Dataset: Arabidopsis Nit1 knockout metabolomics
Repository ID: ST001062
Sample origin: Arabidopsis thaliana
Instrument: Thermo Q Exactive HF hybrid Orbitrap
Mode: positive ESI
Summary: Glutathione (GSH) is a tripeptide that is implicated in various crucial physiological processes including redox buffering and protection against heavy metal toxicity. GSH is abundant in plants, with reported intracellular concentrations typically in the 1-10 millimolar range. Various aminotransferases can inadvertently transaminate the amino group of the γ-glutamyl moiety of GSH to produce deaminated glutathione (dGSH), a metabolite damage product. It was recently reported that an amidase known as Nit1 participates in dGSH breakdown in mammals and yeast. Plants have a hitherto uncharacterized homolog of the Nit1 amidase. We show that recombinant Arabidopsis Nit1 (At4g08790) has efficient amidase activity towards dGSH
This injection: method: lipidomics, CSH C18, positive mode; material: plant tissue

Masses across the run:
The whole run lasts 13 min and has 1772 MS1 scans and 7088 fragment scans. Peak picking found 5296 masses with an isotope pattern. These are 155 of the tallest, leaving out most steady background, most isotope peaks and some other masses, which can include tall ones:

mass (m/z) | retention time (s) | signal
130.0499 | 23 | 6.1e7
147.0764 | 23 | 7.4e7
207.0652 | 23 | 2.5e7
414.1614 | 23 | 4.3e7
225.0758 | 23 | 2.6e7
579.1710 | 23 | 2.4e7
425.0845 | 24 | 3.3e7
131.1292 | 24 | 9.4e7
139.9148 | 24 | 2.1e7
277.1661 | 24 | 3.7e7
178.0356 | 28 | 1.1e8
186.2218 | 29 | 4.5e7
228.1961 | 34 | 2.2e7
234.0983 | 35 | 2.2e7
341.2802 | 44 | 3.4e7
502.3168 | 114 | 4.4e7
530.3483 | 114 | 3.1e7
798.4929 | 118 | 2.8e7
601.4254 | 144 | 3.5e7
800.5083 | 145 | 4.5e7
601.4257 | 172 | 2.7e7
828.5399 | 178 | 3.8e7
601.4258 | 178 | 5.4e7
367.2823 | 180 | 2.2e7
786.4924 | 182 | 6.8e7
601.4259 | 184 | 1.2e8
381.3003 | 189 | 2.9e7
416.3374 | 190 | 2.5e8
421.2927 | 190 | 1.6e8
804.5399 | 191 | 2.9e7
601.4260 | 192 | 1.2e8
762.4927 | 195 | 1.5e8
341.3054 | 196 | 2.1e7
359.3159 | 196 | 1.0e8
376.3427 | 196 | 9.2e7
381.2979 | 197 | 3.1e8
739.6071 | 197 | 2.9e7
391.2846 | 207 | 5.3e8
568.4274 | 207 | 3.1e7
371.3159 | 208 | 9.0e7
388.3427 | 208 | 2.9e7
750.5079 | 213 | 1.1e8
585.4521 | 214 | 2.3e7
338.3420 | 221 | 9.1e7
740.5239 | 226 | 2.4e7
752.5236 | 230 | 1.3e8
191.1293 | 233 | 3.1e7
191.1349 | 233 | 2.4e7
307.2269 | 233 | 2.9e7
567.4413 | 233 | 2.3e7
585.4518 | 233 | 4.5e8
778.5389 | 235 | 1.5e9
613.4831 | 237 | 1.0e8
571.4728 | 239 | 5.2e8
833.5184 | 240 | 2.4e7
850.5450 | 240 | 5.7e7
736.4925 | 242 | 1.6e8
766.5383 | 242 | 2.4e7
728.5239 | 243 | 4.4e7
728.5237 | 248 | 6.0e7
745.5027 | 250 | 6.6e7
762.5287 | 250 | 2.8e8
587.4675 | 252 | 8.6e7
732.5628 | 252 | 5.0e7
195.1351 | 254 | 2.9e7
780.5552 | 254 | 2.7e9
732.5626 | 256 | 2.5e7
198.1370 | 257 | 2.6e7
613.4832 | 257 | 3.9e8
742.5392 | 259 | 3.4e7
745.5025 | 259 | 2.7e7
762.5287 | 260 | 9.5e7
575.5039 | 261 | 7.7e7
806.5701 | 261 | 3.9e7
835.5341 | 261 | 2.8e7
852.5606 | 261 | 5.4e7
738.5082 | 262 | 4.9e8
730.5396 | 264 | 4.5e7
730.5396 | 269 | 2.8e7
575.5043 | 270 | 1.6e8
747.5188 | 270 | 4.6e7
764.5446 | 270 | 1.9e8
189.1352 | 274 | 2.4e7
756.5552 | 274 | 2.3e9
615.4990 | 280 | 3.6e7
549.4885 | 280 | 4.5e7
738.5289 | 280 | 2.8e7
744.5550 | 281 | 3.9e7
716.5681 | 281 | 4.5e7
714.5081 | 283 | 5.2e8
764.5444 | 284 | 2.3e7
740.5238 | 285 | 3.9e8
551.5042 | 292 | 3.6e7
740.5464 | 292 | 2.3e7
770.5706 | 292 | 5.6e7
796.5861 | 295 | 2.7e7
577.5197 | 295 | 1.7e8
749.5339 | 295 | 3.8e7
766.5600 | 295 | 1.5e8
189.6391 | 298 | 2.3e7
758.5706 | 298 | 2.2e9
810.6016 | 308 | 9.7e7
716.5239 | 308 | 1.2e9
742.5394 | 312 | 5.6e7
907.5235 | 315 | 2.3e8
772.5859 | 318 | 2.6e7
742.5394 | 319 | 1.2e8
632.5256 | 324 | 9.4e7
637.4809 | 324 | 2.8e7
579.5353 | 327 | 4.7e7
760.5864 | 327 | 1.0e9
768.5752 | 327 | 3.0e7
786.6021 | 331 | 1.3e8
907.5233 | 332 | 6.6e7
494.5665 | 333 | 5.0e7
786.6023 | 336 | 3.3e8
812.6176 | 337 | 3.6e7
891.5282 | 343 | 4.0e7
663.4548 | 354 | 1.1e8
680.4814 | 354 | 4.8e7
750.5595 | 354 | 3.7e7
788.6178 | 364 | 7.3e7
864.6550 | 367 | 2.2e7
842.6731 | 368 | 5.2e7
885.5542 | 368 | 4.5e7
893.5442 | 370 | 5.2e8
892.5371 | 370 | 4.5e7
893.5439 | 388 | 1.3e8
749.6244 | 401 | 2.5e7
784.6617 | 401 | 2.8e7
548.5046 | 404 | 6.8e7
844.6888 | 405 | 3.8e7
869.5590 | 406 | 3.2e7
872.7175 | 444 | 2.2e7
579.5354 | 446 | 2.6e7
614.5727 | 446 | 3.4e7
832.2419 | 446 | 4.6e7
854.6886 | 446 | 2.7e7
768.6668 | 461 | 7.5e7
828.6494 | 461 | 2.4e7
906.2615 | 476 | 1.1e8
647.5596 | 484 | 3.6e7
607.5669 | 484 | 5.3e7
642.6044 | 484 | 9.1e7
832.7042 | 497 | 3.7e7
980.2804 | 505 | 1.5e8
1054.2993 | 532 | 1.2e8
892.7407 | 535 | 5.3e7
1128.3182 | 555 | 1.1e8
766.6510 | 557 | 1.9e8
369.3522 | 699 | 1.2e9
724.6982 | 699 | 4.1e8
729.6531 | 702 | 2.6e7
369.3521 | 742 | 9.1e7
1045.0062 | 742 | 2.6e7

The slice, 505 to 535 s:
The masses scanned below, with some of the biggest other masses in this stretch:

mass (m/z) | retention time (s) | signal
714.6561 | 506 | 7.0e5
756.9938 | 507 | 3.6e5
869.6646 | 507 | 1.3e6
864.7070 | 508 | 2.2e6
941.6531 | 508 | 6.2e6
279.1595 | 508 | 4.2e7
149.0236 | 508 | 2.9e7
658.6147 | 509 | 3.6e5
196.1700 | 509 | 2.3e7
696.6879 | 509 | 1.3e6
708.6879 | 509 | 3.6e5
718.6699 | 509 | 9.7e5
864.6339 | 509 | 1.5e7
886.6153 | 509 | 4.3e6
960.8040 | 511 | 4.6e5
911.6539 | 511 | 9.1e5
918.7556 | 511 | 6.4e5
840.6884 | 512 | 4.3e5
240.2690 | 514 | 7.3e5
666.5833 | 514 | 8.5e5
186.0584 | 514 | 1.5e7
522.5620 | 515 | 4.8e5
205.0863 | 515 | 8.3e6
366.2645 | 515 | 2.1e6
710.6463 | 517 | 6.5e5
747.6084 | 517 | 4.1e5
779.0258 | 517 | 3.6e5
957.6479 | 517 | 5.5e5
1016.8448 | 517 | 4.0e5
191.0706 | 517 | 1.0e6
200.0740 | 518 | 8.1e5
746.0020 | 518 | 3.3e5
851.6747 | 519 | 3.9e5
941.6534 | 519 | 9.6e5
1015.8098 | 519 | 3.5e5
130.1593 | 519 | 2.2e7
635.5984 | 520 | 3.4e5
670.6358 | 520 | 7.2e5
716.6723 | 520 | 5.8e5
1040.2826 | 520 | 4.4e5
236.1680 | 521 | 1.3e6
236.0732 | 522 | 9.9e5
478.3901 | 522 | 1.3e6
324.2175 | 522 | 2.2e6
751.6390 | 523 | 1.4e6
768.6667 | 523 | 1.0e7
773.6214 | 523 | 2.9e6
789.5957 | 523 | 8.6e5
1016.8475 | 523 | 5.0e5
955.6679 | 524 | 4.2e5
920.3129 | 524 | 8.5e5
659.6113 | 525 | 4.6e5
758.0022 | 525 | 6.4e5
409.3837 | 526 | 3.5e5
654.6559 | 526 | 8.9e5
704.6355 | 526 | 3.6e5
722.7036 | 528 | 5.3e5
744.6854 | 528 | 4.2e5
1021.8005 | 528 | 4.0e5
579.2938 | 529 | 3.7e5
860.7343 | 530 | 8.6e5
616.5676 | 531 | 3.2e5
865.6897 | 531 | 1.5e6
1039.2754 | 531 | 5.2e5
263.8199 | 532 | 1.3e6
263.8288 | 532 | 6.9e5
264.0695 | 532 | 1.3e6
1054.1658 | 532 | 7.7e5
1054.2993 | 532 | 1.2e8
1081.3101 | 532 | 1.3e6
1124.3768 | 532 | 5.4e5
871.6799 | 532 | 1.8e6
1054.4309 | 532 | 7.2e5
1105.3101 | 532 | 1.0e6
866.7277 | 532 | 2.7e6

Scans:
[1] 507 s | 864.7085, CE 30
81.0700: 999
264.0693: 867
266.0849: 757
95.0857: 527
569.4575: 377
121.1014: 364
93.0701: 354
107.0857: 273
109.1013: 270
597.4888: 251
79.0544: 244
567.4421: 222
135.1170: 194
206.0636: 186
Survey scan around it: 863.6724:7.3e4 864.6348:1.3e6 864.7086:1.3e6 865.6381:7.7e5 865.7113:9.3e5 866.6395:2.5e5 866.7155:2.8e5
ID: [M+NH4]+ of TG 52:8, C55H90O6 (rule-based lipid annotation). Only the total of carbons and double bonds is known.
Fragment ions:
  79.0544 C6H7+
  81.0700 C6H9+
  93.0701 C7H9+
  95.0857 C7H11+
  107.0857 C8H11+
  109.1013 C8H13+
  121.1014 C9H13+
  135.1170 C10H15+
  567.4421 C37H59O4+
  569.4575 C37H61O4+
  597.4888 C39H65O4+

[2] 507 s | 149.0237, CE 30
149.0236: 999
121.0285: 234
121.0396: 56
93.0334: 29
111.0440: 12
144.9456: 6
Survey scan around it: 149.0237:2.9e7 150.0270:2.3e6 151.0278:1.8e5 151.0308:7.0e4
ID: Composition C8H5O3+; not identified further.
Fragment ions:
  93.0334 C6H5O+
  121.0285 C7H5O2+
  149.0236 C8H5O3+ precursor

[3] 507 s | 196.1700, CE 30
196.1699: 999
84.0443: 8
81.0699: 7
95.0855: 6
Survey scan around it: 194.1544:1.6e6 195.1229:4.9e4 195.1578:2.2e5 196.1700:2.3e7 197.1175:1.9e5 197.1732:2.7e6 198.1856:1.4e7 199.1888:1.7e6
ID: Composition C12H22NO+; not identified further.
Fragment ions:
  81.0699 C6H9+
  84.0443 C4H6NO+
  95.0855 C7H11+
  196.1699 C12H22NO+ precursor

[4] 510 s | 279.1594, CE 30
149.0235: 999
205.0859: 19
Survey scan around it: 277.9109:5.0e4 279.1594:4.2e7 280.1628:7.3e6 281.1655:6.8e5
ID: [M+H]+ of C16H22O4; a weak lead is Dibutyl phthalate, CCCCOC(=O)c1ccccc1C(=O)OCCCC or something close to it. Likely class: Benzene and substituted derivatives.
Ranked candidates for C16H22O4 [M+H]+:
  0.48 Dibutyl phthalate, CCCCOC(=O)c1ccccc1C(=O)OCCCC
  0.06 Diisobutyl phthalate, CC(C)COC(=O)c1ccccc1C(=O)OCC(C)C
  0.05 Octyl hydrogen phthalate, CCCCCCCCOC(=O)c1ccccc1C(=O)O
  0.41 other
Fragment ions:
  149.0235 C8H5O3+

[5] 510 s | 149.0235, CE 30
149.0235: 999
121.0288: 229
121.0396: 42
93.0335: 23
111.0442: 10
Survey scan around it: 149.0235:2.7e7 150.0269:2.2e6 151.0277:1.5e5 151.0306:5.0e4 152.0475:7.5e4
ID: Composition C8H5O3+; not identified further.
Fragment ions:
  93.0335 C6H5O+
  121.0288 C7H5O2+
  149.0235 C8H5O3+ precursor

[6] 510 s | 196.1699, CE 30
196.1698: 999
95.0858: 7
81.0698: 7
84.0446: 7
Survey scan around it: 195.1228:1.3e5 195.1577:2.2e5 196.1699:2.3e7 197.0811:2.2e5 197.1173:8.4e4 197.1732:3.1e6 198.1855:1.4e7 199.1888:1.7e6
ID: Composition C12H22NO+; not identified further.
Fragment ions:
  81.0698 C6H9+
  84.0446 C4H6NO+
  95.0858 C7H11+
  196.1698 C12H22NO+ precursor

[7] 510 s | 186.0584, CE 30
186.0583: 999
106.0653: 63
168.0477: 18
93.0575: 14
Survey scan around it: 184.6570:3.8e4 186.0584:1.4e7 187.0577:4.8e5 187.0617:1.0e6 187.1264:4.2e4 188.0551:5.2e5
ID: Best ion formula, uncertain: C8H12NO2S+. This spectrum alone may not be enough to confirm it.
Fragment ions:
  93.0575 C6H7N+•
  106.0653 C7H8N+
  168.0477 C8H10NOS+
  186.0583 C8H12NO2S+ precursor

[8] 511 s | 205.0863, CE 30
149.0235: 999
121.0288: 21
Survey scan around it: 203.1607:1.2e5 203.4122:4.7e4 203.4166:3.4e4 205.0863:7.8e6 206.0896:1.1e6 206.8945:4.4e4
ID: Composition C12H13O3+; not identified further. May be an in-source fragment.
Fragment ions:
  149.0235 C8H5O3+

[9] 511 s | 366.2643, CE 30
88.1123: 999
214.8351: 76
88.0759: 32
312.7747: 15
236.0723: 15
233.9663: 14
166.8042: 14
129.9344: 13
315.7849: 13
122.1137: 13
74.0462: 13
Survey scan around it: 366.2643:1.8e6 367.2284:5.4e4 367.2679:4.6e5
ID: Composition C21H36NO4+; not identified further. A better scan would help confirm this.
Ranked candidates for C21H32O4 [M+NH4]+:
  0.12 CC(=O)C1(O)CCC2C3CCC4CC(O)CCC4(C)C3C(=O)CC21C
  0.88 other
Fragment ions:
  88.1123 C5H14N+

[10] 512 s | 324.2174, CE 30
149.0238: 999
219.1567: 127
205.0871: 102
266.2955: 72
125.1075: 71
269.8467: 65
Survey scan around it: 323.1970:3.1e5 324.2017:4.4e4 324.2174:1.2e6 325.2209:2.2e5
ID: Likely Dipentyl phthalate, CCCCCOC(=O)c1ccccc1C(=O)OCCCCC or a close isomer (C18H26O4, [M+NH4]+). Likely class: Benzene and substituted derivatives.
Fragment ions:
  149.0238 C8H5O3+

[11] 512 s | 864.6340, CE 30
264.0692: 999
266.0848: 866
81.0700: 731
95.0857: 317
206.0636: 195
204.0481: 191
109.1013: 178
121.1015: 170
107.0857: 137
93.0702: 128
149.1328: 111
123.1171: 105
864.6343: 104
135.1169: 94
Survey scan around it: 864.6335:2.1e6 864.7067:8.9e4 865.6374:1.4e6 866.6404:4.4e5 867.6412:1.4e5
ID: Low-mass fragments fit 149.1328 C11H17+, 135.1169 C10H15+, 123.1171 C9H15+, 121.1015 C9H13+, 109.1013 C8H13+, 107.0857 C8H11+, 95.0857 C7H11+, 93.0702 C7H9+, 81.0700 C6H9+. No formula scored well. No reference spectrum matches.

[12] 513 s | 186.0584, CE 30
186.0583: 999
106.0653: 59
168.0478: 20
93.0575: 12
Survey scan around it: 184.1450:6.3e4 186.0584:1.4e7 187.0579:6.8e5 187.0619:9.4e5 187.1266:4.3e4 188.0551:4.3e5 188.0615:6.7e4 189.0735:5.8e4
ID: Best ion formula, uncertain: C8H12NO2S+. This spectrum alone may not be enough to confirm it.
Fragment ions:
  93.0575 C6H7N+•
  106.0653 C7H8N+
  168.0478 C8H10NOS+
  186.0583 C8H12NO2S+ precursor

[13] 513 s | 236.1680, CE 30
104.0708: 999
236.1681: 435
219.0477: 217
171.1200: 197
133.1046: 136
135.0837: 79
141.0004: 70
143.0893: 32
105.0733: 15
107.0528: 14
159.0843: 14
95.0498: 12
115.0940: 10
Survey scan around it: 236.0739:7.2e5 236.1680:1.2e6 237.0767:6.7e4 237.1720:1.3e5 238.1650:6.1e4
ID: Precursor ion composition C11H26NO2S+; no structure assigned.
Fragment ions:
  104.0708 C4H10NO2+
  133.1046 C7H17S+
  135.0837 C6H15OS+
  171.1200 C10H19S+
  236.1681 C11H26NO2S+ precursor

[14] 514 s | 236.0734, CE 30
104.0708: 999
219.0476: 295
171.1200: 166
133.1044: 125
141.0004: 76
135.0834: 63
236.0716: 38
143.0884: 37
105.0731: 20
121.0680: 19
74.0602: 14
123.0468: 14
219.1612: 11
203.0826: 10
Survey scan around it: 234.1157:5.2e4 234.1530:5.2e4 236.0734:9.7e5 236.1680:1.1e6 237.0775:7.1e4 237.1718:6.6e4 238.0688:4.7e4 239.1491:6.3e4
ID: Low-mass fragments fit 104.0708 C4H10NO2+. No formula scored well. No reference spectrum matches. The spectrum may be mixed.

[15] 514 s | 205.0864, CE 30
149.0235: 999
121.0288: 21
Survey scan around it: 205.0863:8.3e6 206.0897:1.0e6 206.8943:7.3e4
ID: Composition C12H13O3+; not identified further.
Fragment ions:
  149.0235 C8H5O3+

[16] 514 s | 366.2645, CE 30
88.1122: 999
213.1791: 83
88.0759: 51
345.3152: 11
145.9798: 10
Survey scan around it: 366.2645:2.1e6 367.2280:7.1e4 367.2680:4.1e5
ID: Composition C21H36NO4+; not identified further. A better scan would help confirm this.
Ranked candidates for C21H32O4 [M+NH4]+:
  0.12 CC(=O)C1(O)CCC2C3CCC4CC(O)CCC4(C)C3C(=O)CC21C
  0.88 other
Fragment ions:
  88.0759 C4H10NO+
  88.1122 C5H14N+

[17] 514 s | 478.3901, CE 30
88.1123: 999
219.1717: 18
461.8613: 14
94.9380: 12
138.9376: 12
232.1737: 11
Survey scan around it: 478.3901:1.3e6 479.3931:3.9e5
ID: Best ion formula, uncertain: C29H52NO4+. Likely class: Steroids and steroid derivatives.
Fragment ions:
  88.1123 C5H14N+

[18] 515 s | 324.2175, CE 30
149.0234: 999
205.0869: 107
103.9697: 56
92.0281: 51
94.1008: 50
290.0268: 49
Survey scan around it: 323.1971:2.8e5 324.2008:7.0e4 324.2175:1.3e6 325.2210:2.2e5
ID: Composition C18H30NO4+; not identified further. Likely class: Benzene and substituted derivatives.
Fragment ions:
  149.0234 C8H5O3+

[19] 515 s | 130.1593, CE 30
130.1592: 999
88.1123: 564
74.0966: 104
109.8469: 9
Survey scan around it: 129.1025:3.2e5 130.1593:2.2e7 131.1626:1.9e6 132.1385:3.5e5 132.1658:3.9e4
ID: Composition C8H20N+; not identified further. Likely class: Organonitrogen compounds.
Fragment ions:
  74.0966 C4H12N+
  88.1123 C5H14N+
  130.1592 C8H20N+ precursor

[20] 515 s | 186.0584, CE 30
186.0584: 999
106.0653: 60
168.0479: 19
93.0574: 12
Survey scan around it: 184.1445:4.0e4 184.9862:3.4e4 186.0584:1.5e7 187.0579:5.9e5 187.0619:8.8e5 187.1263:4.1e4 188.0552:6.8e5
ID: Best ion formula, uncertain: C8H12NO2S+. This spectrum alone may not be enough to confirm it.
Fragment ions:
  93.0574 C6H7N+•
  106.0653 C7H8N+
  168.0479 C8H10NOS+
  186.0584 C8H12NO2S+ precursor

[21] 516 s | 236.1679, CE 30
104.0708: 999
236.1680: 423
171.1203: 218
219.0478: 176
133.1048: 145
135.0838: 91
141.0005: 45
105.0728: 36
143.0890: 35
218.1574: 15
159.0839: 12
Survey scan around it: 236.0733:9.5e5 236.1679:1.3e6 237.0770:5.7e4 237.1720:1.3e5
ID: Formula candidates: C11H26NO2S+, score 0.80. The first would be C11H25NO2S as [M+H]+. Under C11H26NO2S+: assigned ions: 171.1203 C10H19S+, 135.0838 C6H15OS+, 133.1048 C7H17S+, 104.0708 C4H10NO2+. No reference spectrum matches.

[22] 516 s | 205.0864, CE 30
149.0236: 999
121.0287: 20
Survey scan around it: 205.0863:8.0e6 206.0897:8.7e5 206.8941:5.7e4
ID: Composition C12H13O3+; not identified further.
Fragment ions:
  149.0236 C8H5O3+

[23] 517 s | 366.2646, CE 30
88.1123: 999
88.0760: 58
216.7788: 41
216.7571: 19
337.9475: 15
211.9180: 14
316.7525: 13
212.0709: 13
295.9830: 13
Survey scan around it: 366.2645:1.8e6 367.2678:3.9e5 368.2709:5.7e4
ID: Best ion formula, uncertain: C21H36NO4+.
Fragment ions:
  88.0760 C4H10NO+
  88.1123 C5H14N+

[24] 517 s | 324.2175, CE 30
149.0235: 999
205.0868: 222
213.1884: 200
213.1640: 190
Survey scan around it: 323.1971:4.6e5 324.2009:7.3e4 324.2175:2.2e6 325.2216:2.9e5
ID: Best ion formula, uncertain: C18H30NO4+. Likely class: Benzene and substituted derivatives.
Fragment ions:
  149.0235 C8H5O3+
  213.1640 C16H21+

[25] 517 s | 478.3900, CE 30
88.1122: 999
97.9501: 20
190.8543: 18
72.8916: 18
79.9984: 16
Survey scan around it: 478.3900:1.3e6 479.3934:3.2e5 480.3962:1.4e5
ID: Best ion formula, uncertain: C29H52NO4+. Likely class: Steroids and steroid derivatives.
Fragment ions:
  88.1122 C5H14N+

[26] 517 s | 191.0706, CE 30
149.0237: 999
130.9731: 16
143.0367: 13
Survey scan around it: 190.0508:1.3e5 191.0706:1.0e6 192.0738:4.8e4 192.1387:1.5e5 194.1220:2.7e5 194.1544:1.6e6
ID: Best ion formula, uncertain: C11H11O3+.
Fragment ions:
  149.0237 C8H5O3+

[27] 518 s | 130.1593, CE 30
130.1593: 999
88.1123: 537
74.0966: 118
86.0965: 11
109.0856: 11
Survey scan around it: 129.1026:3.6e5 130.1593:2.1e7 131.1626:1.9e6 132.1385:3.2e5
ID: Composition C8H20N+; not identified further. Likely class: Organonitrogen compounds.
Fragment ions:
  74.0966 C4H12N+
  88.1123 C5H14N+
  130.1593 C8H20N+ precursor

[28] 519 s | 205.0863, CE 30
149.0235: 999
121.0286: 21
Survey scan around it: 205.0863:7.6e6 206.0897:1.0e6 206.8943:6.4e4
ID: Composition C12H13O3+; not identified further. May be an in-source fragment.
Fragment ions:
  149.0235 C8H5O3+

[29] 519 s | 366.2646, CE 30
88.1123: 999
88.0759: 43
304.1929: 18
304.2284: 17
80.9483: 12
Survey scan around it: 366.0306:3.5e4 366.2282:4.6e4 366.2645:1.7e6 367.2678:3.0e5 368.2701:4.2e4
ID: Best ion formula, uncertain: C21H36NO4+.
Fragment ions:
  88.0759 C4H10NO+
  88.1123 C5H14N+

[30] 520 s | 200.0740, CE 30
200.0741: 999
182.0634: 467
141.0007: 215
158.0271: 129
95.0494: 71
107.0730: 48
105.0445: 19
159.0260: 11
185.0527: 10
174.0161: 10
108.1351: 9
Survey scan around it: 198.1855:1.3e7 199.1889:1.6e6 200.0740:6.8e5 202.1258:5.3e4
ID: Best ion formula, uncertain: C9H14NO2S+.
Fragment ions:
  95.0494 C6H7O+
  107.0730 C7H9N+•
  141.0007 C6H5O2S+
  158.0271 C6H8NO2S+
  182.0634 C9H12NOS+
  200.0741 C9H14NO2S+ precursor

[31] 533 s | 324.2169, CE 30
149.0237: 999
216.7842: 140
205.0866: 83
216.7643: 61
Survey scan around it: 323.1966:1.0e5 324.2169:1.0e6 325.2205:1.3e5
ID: Likely Dipentyl phthalate, CCCCCOC(=O)c1ccccc1C(=O)OCCCCC or a close isomer (C18H26O4, [M+NH4]+). Likely class: Benzene and substituted derivatives.
Fragment ions:
  149.0237 C8H5O3+

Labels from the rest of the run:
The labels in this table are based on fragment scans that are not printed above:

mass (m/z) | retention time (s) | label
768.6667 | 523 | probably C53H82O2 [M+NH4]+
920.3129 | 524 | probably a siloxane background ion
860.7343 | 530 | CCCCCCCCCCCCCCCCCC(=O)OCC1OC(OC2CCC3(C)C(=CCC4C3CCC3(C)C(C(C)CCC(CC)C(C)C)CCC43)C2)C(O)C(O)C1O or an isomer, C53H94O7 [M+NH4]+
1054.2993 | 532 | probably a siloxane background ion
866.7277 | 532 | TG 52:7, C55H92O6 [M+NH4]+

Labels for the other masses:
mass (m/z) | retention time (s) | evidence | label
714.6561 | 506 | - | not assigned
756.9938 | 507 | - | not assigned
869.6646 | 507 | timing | probably [M+Na]+ of the molecule that gives 864.7070 (TG 52:8)
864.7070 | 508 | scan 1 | TG 52:8, C55H90O6 [M+NH4]+
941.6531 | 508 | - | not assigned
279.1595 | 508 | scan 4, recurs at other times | tentatively Dibutyl phthalate or an isomer, C16H22O4 [M+H]+, usually a lab contaminant (perhaps background, or a peak's tail)
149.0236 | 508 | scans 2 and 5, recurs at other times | C8H5O3+ (perhaps background, or a peak's tail)
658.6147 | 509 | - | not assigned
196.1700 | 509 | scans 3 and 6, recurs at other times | C12H22NO+ (perhaps background, or a peak's tail)
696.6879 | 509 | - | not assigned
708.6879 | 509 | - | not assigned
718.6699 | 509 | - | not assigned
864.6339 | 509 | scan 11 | not assigned
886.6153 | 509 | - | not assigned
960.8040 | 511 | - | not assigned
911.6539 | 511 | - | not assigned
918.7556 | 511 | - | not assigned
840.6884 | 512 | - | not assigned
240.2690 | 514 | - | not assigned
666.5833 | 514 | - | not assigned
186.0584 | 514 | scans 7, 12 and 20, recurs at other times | tentatively C8H12NO2S+ (perhaps background, or a peak's tail)
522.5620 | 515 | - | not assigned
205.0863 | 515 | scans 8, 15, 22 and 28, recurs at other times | C12H13O3+ (perhaps background, or a peak's tail)
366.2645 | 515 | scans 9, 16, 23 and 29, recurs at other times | probably C21H36NO4+ (perhaps background, or a peak's tail)
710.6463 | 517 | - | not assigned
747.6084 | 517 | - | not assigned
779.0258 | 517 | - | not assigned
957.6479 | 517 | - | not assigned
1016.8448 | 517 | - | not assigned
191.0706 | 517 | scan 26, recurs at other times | tentatively C11H11O3+ (perhaps background, or a peak's tail)
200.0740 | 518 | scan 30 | tentatively C9H14NO2S+
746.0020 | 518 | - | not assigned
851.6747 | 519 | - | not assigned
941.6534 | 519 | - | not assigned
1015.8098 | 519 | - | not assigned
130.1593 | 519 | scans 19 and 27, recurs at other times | C8H20N+ (perhaps background, or a peak's tail)
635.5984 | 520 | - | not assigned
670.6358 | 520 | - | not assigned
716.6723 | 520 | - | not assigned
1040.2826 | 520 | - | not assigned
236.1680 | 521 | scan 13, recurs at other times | C11H26NO2S+ (perhaps background, or a peak's tail)
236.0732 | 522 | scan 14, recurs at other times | not assigned (perhaps background, or a peak's tail)
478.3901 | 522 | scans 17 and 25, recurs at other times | tentatively C29H52NO4+ (perhaps background, or a peak's tail)
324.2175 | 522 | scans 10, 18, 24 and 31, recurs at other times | likely Dipentyl phthalate or an isomer, C18H26O4 [M+NH4]+, usually a lab contaminant (perhaps background, or a peak's tail)
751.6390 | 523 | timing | probably [M+H]+ of the molecule that gives 768.6667 (C53H82O2)
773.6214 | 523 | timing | probably [M+Na]+ of the molecule that gives 768.6667 (C53H82O2)
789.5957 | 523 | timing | probably [M+K]+ of the molecule that gives 768.6667 (C53H82O2)
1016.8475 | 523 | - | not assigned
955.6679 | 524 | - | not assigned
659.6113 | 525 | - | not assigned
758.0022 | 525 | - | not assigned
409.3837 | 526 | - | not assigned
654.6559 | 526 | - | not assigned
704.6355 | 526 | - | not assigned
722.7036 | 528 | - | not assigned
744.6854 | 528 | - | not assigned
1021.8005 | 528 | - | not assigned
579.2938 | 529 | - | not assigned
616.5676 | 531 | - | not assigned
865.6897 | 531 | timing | probably [M+Na]+ of the molecule that gives 860.7343 (C53H94O7)
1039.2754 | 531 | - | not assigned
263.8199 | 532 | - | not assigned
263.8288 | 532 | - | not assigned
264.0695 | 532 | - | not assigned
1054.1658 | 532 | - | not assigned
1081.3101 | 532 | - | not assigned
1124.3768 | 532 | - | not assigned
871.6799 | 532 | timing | probably [M+Na]+ of the molecule that gives 866.7277 (TG 52:7)
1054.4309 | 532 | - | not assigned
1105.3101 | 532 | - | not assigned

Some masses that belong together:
- At 508 s, 2 masses probably come from one molecule, TG 52:8 (C55H90O6): 864.7070 [M+NH4]+ and 869.6646 [M+Na]+.
- At 523 s, 4 masses probably come from one molecule, C53H82O2: 768.6667 [M+NH4]+, 751.6390 [M+H]+, 773.6214 [M+Na]+ and 789.5957 [M+K]+.
- At 530 s, 2 masses probably come from one molecule, CCCCCCCCCCCCCCCCCC(=O)OCC1OC(OC2CCC3(C)C(=CCC4C3CCC3(C)C(C(C)CCC(CC)C(C)C)CCC43)C2)C(O)C(O)C1O or an isomer (C53H94O7): 860.7343 [M+NH4]+ and 865.6897 [M+Na]+.
- At 532 s, 2 masses probably come from one molecule, TG 52:7 (C55H92O6): 866.7277 [M+NH4]+ and 871.6799 [M+Na]+.